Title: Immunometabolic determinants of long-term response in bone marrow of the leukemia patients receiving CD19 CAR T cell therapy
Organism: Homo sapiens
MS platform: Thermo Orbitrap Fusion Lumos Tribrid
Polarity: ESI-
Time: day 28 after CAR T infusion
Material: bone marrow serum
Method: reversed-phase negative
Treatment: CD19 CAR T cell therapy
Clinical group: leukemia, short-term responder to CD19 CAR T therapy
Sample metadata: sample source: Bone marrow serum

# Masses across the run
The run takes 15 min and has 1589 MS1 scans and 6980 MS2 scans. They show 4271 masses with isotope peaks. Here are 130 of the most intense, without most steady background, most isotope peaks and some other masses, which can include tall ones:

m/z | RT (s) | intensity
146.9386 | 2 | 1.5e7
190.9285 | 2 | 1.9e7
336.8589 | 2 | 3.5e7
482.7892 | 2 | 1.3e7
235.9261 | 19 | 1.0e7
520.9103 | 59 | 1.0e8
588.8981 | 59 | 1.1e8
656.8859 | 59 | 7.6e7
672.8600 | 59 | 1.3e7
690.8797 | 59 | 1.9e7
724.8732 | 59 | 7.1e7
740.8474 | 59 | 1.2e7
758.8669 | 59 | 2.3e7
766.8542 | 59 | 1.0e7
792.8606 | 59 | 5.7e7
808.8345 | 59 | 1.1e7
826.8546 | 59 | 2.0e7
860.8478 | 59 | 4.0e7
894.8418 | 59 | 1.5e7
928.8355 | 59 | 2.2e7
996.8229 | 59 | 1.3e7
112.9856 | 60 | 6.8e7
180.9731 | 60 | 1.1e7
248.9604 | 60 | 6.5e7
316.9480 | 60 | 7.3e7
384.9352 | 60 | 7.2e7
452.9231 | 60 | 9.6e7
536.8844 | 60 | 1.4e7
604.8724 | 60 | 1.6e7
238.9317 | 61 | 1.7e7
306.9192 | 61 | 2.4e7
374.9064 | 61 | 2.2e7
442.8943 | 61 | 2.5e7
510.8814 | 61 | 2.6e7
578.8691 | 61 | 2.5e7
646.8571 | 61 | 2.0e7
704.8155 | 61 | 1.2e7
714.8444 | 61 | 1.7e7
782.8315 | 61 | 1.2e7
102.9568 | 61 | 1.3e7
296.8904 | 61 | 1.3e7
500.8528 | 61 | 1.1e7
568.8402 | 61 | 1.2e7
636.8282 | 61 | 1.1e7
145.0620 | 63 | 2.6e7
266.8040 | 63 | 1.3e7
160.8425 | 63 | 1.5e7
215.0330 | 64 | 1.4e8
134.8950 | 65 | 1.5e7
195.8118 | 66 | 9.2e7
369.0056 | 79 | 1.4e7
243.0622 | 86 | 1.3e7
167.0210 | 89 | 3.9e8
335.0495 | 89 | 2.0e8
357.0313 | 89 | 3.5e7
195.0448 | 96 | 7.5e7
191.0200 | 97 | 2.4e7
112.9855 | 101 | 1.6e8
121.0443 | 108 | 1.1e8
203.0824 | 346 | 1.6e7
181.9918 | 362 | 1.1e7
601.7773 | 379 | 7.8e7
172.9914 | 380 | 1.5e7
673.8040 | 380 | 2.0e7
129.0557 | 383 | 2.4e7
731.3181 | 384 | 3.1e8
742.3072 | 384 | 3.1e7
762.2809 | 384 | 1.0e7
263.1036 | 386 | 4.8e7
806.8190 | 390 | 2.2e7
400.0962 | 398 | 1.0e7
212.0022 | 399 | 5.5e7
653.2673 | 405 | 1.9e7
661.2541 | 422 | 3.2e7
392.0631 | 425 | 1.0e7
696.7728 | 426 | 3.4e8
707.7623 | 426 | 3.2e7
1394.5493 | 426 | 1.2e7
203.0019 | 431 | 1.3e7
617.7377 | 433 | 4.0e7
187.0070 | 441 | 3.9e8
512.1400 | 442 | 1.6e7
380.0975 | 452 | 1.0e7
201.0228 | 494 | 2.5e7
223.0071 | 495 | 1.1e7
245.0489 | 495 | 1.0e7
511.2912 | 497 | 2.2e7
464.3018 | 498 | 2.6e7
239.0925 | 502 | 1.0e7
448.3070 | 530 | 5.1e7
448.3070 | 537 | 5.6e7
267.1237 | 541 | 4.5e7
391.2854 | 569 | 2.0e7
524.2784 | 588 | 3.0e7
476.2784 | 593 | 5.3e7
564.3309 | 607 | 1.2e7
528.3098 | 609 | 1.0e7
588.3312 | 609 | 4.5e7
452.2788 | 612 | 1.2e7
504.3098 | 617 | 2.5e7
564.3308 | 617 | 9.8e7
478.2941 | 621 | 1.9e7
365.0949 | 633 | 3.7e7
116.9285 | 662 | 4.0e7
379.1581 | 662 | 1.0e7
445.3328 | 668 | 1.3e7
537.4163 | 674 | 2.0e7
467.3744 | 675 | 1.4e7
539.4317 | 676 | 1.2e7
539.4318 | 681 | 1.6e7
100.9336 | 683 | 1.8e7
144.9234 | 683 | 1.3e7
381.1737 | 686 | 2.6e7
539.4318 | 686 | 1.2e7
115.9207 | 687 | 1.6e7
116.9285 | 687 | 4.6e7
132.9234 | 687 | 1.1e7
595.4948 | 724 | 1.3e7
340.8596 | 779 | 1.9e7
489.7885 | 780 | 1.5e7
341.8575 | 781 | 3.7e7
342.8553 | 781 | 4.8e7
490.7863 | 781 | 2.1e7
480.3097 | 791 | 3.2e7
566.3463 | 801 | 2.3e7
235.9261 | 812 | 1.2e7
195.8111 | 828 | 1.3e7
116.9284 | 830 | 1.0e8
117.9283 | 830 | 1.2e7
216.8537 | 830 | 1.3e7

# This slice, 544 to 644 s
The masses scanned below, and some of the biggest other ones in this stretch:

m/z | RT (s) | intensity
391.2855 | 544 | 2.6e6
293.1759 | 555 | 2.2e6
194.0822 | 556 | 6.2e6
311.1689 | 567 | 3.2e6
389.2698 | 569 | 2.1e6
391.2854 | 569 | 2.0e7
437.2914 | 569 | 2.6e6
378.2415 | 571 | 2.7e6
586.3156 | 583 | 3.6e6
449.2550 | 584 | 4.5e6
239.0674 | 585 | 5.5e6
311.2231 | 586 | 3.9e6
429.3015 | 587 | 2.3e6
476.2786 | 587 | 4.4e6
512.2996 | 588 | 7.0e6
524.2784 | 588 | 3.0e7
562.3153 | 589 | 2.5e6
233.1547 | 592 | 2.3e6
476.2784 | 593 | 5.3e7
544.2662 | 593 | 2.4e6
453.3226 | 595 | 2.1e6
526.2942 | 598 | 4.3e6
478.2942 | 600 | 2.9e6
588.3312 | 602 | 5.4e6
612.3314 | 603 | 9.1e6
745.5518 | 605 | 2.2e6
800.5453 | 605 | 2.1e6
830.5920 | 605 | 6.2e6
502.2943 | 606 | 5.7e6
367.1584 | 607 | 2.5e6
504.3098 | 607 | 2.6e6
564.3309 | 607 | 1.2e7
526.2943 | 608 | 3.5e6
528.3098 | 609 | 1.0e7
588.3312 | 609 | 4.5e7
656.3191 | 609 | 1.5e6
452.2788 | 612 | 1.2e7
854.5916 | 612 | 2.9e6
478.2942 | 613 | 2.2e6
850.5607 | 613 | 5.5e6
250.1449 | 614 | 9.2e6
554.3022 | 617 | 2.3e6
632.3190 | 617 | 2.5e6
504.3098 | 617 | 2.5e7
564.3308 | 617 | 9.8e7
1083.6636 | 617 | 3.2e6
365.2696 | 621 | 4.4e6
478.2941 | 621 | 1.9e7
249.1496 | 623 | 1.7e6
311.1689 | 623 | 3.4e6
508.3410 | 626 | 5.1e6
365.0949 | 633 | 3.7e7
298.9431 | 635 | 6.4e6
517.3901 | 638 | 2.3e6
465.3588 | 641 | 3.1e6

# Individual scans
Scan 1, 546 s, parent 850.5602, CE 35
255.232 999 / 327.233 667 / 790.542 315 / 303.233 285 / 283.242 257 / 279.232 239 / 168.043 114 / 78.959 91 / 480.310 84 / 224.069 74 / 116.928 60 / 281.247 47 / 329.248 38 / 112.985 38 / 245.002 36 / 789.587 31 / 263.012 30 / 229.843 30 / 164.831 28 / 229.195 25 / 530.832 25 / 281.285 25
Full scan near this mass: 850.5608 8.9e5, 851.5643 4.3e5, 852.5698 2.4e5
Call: Lipid PC 38:6 (C46H80NO8P, [M+HCOO]-); chains and positions are not fixed.
Assigned peaks:
  480.310: C30H42NO4-
  283.242: C21H31-
  281.247: C18H33O2-
  279.232: C18H31O2-
  255.232: C16H31O2-
  224.069: C7H15NO5P-
  168.043: C4H11NO4P-
  78.959: O3P-

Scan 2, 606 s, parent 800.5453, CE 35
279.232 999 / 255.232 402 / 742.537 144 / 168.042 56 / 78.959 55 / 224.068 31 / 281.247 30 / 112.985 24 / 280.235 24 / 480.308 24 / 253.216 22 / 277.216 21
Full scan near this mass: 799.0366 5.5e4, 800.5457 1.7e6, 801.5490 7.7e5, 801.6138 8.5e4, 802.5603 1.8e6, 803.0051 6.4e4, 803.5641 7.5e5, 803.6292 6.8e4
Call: C43H79NO10P-; most likely C42H78NO8P as [M+HCOO]-. No structure assigned. Class: Glycerophospholipids.
Assigned peaks:
  742.537: C41H77NO8P- (C2H2O2 lost)
  279.232: C18H31O2-
  255.232: C16H31O2-
  168.042: C4H11NO4P-
  78.959: O3P-

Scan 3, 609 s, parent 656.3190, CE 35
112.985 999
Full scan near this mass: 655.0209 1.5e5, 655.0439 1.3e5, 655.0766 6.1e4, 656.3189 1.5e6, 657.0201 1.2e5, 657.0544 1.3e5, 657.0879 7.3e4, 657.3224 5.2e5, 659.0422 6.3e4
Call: Ion formula C30H52NNaO11P-; adduct and structure open. This ion alone may not settle the call.
Assigned peaks:
  112.985: C2H2NaO4-

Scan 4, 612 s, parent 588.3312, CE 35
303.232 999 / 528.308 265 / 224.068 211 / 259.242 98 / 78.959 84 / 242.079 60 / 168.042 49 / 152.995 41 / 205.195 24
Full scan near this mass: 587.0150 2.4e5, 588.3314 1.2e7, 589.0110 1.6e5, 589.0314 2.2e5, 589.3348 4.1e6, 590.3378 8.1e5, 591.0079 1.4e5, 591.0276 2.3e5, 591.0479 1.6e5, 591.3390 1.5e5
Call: Lipid: LPC 20:4 (C28H50NO7P, [M+HCOO]-).
Assigned peaks:
  528.308: C27H47NO7P- (C2H4O2 lost)
  303.232: C20H31O2-
  259.242: C19H31-
  242.079: C7H17NO6P-
  224.068: C7H15NO5P-
  168.042: C4H11NO4P-
  152.995: C3H6O5P-
  78.959: O3P-

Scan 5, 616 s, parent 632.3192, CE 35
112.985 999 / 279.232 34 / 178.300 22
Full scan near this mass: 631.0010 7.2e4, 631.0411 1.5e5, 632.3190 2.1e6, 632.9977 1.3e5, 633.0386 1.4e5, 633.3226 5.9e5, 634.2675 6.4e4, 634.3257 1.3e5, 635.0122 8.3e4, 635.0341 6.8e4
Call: Ion formula C28H52NNaO11P-; adduct and structure open. This ion alone may not settle the call.
Assigned peaks:
  112.985: C2H2NaO4-

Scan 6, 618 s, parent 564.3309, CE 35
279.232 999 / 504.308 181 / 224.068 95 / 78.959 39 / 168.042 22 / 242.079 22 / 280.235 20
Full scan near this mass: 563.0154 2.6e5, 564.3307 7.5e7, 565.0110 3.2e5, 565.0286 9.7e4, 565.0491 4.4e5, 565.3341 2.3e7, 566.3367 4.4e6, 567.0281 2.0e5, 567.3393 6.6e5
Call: lysophosphatidylcholine; LPC 18:2; C26H50NO7P; [M+HCOO]-. Double-bond position and branching are not determined.
Assigned peaks:
  504.308: C25H47NO7P- (C2H4O2 lost)
  279.232: C18H31O2-
  224.068: C7H15NO5P-

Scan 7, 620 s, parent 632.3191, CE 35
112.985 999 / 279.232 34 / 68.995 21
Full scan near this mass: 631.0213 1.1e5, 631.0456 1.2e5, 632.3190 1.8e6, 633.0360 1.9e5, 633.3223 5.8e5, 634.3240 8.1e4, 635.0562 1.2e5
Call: Appears at about the same time as scan 6, and together they fit one molecule, C26H50NO7P, as [M+HCOO]- there and [M+HCOO+HCOONa]- here. So this ion is probably C28H52NNaO11P-.
Assigned peaks:
  112.985: C2H2NaO4-

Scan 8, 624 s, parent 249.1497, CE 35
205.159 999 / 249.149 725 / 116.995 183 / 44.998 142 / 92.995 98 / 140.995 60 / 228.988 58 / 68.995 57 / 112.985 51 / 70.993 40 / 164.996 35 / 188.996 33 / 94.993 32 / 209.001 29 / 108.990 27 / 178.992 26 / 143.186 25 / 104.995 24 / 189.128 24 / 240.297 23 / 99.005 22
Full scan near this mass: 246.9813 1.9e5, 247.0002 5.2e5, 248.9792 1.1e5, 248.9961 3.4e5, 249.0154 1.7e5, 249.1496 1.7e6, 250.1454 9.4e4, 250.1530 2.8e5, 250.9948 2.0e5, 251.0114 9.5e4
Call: C15H21O3-; most likely C15H22O3 as [M-H]-. No structure assigned.
Assigned peaks:
  249.149: C15H21O3- (precursor)
  205.159: C14H21O- (CO2 lost)
  44.998: CHO2-

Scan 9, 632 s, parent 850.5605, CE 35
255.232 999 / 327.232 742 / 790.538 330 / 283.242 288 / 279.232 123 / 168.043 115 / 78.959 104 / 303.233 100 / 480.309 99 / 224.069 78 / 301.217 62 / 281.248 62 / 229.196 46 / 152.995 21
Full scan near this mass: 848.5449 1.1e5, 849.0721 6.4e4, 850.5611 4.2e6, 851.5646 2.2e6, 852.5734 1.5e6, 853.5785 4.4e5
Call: Level 3: PC 16:0_22:6 | C46H80NO8P | [M+HCOO]-.
Assigned peaks:
  480.309: C30H42NO4-
  283.242: C21H31-
  281.248: C18H33O2-
  279.232: C18H31O2-
  255.232: C16H31O2-
  229.196: C17H25-
  224.069: C7H15NO5P-
  168.043: C4H11NO4P-
  78.959: O3P-

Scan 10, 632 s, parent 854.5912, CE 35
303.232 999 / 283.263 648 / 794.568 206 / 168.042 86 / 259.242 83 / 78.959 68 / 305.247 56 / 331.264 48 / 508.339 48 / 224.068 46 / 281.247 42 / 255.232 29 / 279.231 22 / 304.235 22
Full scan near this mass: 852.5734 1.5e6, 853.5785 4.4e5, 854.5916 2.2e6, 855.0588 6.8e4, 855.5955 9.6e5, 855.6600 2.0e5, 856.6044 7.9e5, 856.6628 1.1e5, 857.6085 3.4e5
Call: The fragments point to phosphatidylcholine: PC 18:0_20:4, C46H84NO8P, [M+HCOO]-.
Assigned peaks:
  794.568: C45H81NO8P- (C2H4O2 lost)
  508.339: C25H51NO7P-
  305.247: C20H33O2-
  303.232: C20H31O2-
  283.263: C18H35O2-
  281.247: C18H33O2-
  259.242: C19H31-
  224.068: C7H15NO5P-
  168.042: C4H11NO4P-
  78.959: O3P-

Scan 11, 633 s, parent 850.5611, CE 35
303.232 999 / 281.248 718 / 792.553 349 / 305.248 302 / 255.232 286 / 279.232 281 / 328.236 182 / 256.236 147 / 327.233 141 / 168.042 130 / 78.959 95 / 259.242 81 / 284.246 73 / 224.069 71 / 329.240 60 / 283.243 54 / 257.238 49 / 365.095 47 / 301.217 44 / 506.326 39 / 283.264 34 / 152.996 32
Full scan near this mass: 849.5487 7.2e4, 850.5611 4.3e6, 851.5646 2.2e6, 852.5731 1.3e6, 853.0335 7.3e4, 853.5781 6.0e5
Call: C47H81NO10P-; most likely C46H80NO8P as [M+HCOO]-. No structure assigned. Class: Glycerophospholipids.
Assigned peaks:
  792.553: C45H79NO8P- (C2H2O2 lost)
  281.248: C18H33O2-
  279.232: C18H31O2-
  259.242: C19H31-
  255.232: C16H31O2-
  224.069: C7H15NO5P-
  168.042: C4H11NO4P-
  78.959: O3P-

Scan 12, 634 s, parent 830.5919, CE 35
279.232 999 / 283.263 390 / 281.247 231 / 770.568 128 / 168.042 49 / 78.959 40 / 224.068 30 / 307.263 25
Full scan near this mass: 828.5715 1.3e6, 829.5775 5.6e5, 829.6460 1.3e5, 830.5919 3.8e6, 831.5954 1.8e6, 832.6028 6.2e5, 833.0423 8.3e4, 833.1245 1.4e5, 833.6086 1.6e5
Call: Lipid: PC 36:2 (C44H84NO8P, [M+HCOO]-). Only the total of carbons and double bonds is known.
Assigned peaks:
  770.568: C43H81NO8P- (C2H4O2 lost)
  283.263: C18H35O2-
  281.247: C18H33O2-
  279.232: C18H31O2-
  168.042: C4H11NO4P-

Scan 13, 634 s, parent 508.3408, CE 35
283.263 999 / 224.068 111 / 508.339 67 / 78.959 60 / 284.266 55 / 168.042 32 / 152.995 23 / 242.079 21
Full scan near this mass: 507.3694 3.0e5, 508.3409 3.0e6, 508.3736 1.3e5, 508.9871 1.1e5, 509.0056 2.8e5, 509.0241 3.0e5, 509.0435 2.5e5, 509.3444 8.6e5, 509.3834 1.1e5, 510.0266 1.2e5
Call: Ion formula C25H51NO7P-; adduct and structure open. Class: Glycerophospholipids.
Assigned peaks:
  508.339: C25H51NO7P- (precursor)
  283.263: C18H35O2-
  224.068: C7H15NO5P-
  78.959: O3P-

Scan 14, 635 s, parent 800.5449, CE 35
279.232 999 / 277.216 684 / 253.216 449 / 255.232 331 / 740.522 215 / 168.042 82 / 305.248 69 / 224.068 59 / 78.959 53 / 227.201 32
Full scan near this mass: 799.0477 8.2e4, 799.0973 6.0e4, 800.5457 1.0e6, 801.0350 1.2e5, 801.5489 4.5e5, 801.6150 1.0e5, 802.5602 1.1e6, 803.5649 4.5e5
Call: Lipid: PC 34:3 (C42H78NO8P, [M+HCOO]-).
Assigned peaks:
  305.248: C20H33O2-
  279.232: C18H31O2-
  277.216: C18H29O2-
  255.232: C16H31O2-
  253.216: C16H29O2-
  224.068: C7H15NO5P-
  168.042: C4H11NO4P-
  78.959: O3P-

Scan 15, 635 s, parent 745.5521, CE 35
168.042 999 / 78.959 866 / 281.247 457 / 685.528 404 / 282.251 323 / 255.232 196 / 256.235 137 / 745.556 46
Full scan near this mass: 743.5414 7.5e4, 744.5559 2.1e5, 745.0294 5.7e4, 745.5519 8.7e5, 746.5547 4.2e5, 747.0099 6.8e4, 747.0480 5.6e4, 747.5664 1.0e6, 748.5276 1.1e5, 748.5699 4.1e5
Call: SM 34:2;O2, C39H77N2O6P, [M+HCOO]-; sphingomyelin by its class-specific fragments.
Assigned peaks:
  281.247: C18H33O2-
  255.232: C16H31O2-
  168.042: C4H11NO4P-
  78.959: O3P-

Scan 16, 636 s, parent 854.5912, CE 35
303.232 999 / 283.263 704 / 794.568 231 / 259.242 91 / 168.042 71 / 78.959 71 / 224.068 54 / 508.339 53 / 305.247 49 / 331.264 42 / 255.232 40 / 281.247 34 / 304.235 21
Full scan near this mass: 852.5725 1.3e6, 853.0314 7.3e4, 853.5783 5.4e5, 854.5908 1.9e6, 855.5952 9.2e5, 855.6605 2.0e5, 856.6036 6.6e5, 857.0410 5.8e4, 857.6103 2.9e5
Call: Level 3: PC 18:0_20:4 | C46H84NO8P | [M+HCOO]-.
Assigned peaks:
  794.568: C45H81NO8P- (C2H4O2 lost)
  508.339: C25H51NO7P-
  305.247: C20H33O2-
  303.232: C20H31O2-
  283.263: C18H35O2-
  259.242: C19H31-
  255.232: C16H31O2-
  224.068: C7H15NO5P-
  168.042: C4H11NO4P-
  78.959: O3P-

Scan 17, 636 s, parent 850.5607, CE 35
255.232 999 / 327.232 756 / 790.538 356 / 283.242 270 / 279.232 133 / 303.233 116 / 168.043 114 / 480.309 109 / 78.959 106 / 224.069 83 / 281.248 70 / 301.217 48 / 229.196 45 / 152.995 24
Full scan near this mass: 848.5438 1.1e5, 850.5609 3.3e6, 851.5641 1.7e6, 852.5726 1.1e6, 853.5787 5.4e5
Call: PC 16:0_22:6, C46H80NO8P, [M+HCOO]-; phosphatidylcholine by its class-specific fragments. Double-bond positions are not determined.
Assigned peaks:
  480.309: C30H42NO4-
  283.242: C21H31-
  281.248: C18H33O2-
  279.232: C18H31O2-
  255.232: C16H31O2-
  229.196: C17H25-
  224.069: C7H15NO5P-
  168.043: C4H11NO4P-
  78.959: O3P-

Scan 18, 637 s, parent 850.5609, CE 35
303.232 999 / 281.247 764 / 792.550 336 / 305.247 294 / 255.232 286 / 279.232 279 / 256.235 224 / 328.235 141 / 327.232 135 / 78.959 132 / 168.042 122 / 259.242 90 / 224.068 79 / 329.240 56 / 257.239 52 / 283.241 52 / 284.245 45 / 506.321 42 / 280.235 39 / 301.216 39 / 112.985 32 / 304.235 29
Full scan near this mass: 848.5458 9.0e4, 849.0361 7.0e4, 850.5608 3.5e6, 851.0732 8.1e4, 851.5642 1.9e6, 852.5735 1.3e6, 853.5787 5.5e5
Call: C47H81NO10P-; most likely C46H80NO8P as [M+HCOO]-. No structure assigned.
Assigned peaks:
  792.550: C45H79NO8P- (C2H2O2 lost)
  506.321: C25H49NO7P-
  327.232: C22H31O2-
  305.247: C20H33O2-
  303.232: C20H31O2-
  283.241: C21H31-
  281.247: C18H33O2-
  279.232: C18H31O2-
  259.242: C19H31-
  255.232: C16H31O2-
  224.068: C7H15NO5P-
  168.042: C4H11NO4P-
  78.959: O3P-

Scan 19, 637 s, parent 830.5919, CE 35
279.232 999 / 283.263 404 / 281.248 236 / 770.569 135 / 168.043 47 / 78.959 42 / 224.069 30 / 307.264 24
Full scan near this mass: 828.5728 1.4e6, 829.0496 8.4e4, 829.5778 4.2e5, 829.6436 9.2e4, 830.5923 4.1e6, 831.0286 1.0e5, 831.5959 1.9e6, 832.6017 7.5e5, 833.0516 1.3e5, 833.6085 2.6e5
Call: PC 36:2, C44H84NO8P, [M+HCOO]-; phosphatidylcholine by its class-specific fragments.
Assigned peaks:
  283.263: C18H35O2-
  281.248: C18H33O2-
  279.232: C18H31O2-
  168.043: C4H11NO4P-
  78.959: O3P-

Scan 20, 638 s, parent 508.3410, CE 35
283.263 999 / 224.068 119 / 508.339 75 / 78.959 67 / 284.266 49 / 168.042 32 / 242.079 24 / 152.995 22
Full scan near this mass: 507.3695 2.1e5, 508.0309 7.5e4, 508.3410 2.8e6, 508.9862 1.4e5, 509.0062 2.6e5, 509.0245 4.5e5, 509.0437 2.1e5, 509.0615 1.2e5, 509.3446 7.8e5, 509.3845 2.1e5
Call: Ion formula C25H51NO7P-; adduct and structure open. Class: Glycerophospholipids.
Assigned peaks:
  508.339: C25H51NO7P- (precursor)
  283.263: C18H35O2-
  224.068: C7H15NO5P-
  78.959: O3P-

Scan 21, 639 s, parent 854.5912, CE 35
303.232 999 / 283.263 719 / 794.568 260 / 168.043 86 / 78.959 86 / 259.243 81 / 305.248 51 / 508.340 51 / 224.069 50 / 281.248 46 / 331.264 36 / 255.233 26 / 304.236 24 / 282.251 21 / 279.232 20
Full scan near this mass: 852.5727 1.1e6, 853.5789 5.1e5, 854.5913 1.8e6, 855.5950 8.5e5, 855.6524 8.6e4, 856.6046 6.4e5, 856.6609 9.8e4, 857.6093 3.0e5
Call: PC 18:0_20:4, C46H84NO8P, [M+HCOO]-; phosphatidylcholine by its class-specific fragments.
Assigned peaks:
  794.568: C45H81NO8P- (C2H4O2 lost)
  283.263: C18H35O2-
  281.248: C18H33O2-
  259.243: C19H31-
  224.069: C7H15NO5P-
  168.043: C4H11NO4P-
  78.959: O3P-

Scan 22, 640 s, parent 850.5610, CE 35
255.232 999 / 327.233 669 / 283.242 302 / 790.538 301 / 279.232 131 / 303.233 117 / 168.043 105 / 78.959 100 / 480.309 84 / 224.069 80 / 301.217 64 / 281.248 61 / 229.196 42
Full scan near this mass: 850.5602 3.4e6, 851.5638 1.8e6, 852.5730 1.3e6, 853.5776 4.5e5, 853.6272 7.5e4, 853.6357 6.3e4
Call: Lipid: PC 16:0_22:6 (C46H80NO8P, [M+HCOO]-).
Assigned peaks:
  480.309: C30H42NO4-
  283.242: C21H31-
  281.248: C18H33O2-
  279.232: C18H31O2-
  255.232: C16H31O2-
  229.196: C17H25-
  224.069: C7H15NO5P-
  168.043: C4H11NO4P-
  78.959: O3P-

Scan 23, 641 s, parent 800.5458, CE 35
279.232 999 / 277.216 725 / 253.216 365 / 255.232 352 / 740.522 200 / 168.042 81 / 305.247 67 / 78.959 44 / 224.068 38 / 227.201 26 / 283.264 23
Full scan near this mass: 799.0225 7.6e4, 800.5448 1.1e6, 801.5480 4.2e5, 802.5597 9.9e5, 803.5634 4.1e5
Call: Lipid: PC 34:3 (C42H78NO8P, [M+HCOO]-). Sum composition; the individual chains are not resolved.
Assigned peaks:
  740.522: C41H75NO8P- (C2H4O2 lost)
  305.247: C20H33O2-
  279.232: C18H31O2-
  277.216: C18H29O2-
  255.232: C16H31O2-
  253.216: C16H29O2-
  168.042: C4H11NO4P-
  78.959: O3P-

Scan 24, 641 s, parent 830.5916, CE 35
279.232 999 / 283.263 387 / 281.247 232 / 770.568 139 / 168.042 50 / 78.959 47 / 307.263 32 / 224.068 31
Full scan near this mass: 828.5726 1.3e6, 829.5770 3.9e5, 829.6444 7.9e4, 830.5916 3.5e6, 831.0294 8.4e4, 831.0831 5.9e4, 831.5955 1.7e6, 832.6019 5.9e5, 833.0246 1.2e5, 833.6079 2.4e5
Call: Fragments are those of a phosphatidylcholine. Mass fits PC 36:2, C44H84NO8P, as [M+HCOO]-. Sum composition; the individual chains are not resolved.
Assigned peaks:
  770.568: C43H81NO8P- (C2H4O2 lost)
  283.263: C18H35O2-
  281.247: C18H33O2-
  279.232: C18H31O2-
  168.042: C4H11NO4P-
  78.959: O3P-

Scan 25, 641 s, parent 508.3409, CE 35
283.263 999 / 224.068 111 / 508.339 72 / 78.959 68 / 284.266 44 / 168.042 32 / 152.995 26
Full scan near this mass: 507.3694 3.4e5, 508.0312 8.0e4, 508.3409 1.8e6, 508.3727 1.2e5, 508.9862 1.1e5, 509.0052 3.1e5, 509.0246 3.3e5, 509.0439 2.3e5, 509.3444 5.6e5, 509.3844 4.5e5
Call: Ion formula C25H51NO7P-; adduct and structure open. Class: Glycerophospholipids.
Assigned peaks:
  508.339: C25H51NO7P- (precursor)
  283.263: C18H35O2-
  224.068: C7H15NO5P-
  78.959: O3P-

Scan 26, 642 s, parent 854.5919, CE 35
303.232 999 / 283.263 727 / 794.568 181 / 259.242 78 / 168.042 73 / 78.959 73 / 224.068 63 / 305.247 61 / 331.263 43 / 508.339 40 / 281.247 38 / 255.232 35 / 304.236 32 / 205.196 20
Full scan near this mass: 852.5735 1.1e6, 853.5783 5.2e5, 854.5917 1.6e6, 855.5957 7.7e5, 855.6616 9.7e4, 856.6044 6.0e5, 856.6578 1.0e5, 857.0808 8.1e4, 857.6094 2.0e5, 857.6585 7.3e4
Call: [M+HCOO]- of PC 18:0_20:4, C46H84NO8P (rule-based lipid annotation).
Assigned peaks:
  794.568: C45H81NO8P- (C2H4O2 lost)
  508.339: C25H51NO7P-
  331.263: C22H35O2-
  305.247: C20H33O2-
  303.232: C20H31O2-
  283.263: C18H35O2-
  259.242: C19H31-
  224.068: C7H15NO5P-
  168.042: C4H11NO4P-
  78.959: O3P-

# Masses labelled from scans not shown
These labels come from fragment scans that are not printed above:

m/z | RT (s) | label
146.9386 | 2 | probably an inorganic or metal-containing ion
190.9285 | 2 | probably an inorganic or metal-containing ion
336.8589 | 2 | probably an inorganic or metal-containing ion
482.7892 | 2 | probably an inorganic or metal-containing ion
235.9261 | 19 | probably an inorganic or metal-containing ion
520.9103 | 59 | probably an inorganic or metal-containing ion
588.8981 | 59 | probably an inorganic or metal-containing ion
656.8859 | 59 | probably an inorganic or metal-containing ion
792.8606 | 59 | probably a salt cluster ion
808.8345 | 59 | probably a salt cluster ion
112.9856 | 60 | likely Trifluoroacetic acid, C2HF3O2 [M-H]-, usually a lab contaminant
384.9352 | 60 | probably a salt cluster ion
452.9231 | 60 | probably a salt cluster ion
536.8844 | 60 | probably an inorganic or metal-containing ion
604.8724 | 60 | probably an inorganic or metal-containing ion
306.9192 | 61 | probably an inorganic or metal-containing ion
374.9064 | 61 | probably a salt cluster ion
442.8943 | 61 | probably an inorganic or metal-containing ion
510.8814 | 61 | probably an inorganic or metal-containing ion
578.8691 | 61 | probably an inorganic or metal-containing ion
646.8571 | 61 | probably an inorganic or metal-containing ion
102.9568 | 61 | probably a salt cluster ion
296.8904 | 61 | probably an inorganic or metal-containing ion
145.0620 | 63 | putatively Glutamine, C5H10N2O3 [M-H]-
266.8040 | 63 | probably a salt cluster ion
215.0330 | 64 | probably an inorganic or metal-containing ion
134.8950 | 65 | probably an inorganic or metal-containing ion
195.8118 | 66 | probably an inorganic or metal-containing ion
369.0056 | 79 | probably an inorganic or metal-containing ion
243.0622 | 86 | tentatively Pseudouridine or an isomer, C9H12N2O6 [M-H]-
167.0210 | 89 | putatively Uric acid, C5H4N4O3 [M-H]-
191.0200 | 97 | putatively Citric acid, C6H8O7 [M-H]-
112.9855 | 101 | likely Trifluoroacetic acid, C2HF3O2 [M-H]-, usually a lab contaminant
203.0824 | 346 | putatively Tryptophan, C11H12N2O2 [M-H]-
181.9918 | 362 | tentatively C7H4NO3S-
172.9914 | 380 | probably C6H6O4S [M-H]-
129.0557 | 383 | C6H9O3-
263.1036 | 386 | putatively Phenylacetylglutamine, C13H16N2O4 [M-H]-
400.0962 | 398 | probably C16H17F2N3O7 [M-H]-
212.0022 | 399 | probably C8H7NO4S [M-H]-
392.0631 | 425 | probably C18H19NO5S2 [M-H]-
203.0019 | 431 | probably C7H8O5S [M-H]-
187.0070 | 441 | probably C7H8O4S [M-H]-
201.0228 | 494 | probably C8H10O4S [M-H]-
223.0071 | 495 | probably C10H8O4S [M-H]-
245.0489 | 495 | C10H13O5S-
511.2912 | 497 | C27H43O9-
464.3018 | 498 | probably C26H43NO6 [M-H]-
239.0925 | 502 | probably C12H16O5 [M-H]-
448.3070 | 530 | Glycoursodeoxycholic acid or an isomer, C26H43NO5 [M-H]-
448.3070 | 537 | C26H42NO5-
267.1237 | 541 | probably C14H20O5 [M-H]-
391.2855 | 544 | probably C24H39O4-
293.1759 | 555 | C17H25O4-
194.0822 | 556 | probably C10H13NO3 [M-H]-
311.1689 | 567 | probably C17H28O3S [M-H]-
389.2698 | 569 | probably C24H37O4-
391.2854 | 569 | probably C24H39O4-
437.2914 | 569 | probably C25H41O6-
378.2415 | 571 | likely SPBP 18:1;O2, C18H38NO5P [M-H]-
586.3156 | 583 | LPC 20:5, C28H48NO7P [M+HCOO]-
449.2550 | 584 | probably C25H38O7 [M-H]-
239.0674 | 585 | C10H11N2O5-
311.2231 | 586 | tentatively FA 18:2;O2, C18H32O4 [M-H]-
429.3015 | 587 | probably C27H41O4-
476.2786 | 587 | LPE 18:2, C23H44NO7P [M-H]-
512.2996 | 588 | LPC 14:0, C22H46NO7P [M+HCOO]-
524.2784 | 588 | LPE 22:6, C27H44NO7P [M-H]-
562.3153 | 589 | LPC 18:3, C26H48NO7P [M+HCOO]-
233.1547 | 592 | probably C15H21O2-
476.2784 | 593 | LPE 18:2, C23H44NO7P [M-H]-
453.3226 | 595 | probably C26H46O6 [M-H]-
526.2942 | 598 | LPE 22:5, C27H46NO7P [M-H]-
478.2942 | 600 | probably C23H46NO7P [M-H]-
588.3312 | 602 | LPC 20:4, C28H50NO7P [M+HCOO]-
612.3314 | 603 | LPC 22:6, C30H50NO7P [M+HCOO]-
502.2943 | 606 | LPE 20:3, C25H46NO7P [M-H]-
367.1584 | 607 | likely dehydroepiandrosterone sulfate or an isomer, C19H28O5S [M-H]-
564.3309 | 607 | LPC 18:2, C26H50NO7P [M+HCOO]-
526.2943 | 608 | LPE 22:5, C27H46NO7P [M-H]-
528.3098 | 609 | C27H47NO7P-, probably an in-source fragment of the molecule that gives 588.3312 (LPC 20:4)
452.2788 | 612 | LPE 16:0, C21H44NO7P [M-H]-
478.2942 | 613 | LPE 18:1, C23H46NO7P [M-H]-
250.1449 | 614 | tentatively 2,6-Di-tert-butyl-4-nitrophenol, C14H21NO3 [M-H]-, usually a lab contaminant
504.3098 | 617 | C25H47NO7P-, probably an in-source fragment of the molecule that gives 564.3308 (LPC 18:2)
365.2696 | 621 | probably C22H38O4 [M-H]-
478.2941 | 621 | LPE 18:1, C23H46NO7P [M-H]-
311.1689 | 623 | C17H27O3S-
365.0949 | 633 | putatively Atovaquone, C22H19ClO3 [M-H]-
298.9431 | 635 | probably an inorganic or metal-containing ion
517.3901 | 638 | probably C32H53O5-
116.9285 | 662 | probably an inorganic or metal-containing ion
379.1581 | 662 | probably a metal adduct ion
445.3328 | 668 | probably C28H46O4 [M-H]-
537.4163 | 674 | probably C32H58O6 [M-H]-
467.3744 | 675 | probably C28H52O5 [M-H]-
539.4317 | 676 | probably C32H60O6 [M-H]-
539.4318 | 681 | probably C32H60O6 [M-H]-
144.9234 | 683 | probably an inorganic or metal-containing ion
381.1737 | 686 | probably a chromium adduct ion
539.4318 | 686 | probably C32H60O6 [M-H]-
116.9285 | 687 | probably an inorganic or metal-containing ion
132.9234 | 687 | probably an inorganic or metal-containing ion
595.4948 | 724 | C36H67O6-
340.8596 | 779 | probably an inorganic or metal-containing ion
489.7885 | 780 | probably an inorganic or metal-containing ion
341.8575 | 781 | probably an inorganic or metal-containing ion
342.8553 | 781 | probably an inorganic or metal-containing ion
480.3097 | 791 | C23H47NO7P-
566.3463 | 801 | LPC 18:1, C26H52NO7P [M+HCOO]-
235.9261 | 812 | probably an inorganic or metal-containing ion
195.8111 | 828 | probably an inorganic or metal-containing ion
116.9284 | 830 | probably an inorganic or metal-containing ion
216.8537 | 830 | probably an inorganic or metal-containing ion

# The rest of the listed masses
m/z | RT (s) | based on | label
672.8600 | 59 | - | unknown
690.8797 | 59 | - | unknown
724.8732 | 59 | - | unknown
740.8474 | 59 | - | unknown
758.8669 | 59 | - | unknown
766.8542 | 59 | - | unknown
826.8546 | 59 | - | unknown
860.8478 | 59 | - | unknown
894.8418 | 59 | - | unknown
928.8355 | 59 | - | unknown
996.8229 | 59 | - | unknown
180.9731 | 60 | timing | probably [M-H+HCOONa]- of the molecule that gives 112.9856 (likely Trifluoroacetic acid), usually a lab contaminant
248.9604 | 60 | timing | probably [2M+Na-2H]- of the molecule that gives 112.9856 (likely Trifluoroacetic acid), usually a lab contaminant
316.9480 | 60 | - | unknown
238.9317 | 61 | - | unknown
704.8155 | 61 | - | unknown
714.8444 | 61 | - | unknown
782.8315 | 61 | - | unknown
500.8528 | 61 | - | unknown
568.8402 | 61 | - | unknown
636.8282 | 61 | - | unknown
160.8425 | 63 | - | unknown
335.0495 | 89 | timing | probably [2M-H]- of the molecule that gives 167.0210 (putatively Uric acid)
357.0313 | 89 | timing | probably [2M+Na-2H]- of the molecule that gives 167.0210 (putatively Uric acid)
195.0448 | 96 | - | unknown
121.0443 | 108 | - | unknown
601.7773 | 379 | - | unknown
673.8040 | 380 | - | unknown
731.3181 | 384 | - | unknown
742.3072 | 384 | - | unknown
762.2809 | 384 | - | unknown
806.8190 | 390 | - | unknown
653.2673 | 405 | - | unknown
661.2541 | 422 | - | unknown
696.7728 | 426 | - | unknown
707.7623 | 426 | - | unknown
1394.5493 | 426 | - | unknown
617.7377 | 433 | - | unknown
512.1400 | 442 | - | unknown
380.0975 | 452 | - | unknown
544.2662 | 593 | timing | probably [M-H+HCOONa]- of the molecule that gives 476.2784 (LPE 18:2)
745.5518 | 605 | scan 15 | SM 34:2;O2, C39H77N2O6P [M+HCOO]-
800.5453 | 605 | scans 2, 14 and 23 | PC 34:3, C42H78NO8P [M+HCOO]-
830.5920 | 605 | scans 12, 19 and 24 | PC 36:2, C44H84NO8P [M+HCOO]-
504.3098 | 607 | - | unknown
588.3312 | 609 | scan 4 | LPC 20:4, C28H50NO7P [M+HCOO]-
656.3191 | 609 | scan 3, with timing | probably [M+HCOO+HCOONa]- of the molecule that gives 588.3312 (LPC 20:4)
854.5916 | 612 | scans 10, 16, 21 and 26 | PC 18:0_20:4, C46H84NO8P [M+HCOO]-
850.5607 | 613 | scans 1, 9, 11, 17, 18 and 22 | PC 38:6, C46H80NO8P [M+HCOO]-
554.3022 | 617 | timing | probably [M+Cl]- of the molecule that gives 564.3308 (LPC 18:2)
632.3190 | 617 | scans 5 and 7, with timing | probably [M+HCOO+HCOONa]- of the molecule that gives 564.3308 (LPC 18:2)
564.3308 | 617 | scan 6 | LPC 18:2, C26H50NO7P [M+HCOO]-
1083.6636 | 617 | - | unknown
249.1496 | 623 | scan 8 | probably C15H22O3 [M-H]-
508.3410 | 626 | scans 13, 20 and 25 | C25H51NO7P-
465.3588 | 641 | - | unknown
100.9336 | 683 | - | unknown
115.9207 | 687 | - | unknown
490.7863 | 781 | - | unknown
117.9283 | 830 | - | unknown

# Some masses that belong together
- At 60 s, 3 masses probably come from one molecule, likely Trifluoroacetic acid (C2HF3O2), usually a lab contaminant: 112.9856 [M-H]-, 180.9731 [M-H+HCOONa]- and 248.9604 [2M+Na-2H]-.
- At 89 s, 3 masses probably come from one molecule, putatively Uric acid (C5H4N4O3): 167.0210 [M-H]-, 335.0495 [2M-H]- and 357.0313 [2M+Na-2H]-.
- At 593 s, 2 masses probably come from one molecule, LPE 18:2 (C23H44NO7P): 476.2784 [M-H]- and 544.2662 [M-H+HCOONa]-.
- At 609 s, 3 masses probably come from one molecule, LPC 20:4 (C28H50NO7P): 588.3312 [M+HCOO]-, 656.3191 [M+HCOO+HCOONa]- and 528.3098 fragment.
- At 617 s, 4 masses probably come from one molecule, LPC 18:2 (C26H50NO7P): 564.3308 [M+HCOO]-, 554.3022 [M+Cl]-, 632.3190 [M+HCOO+HCOONa]- and 504.3098 fragment.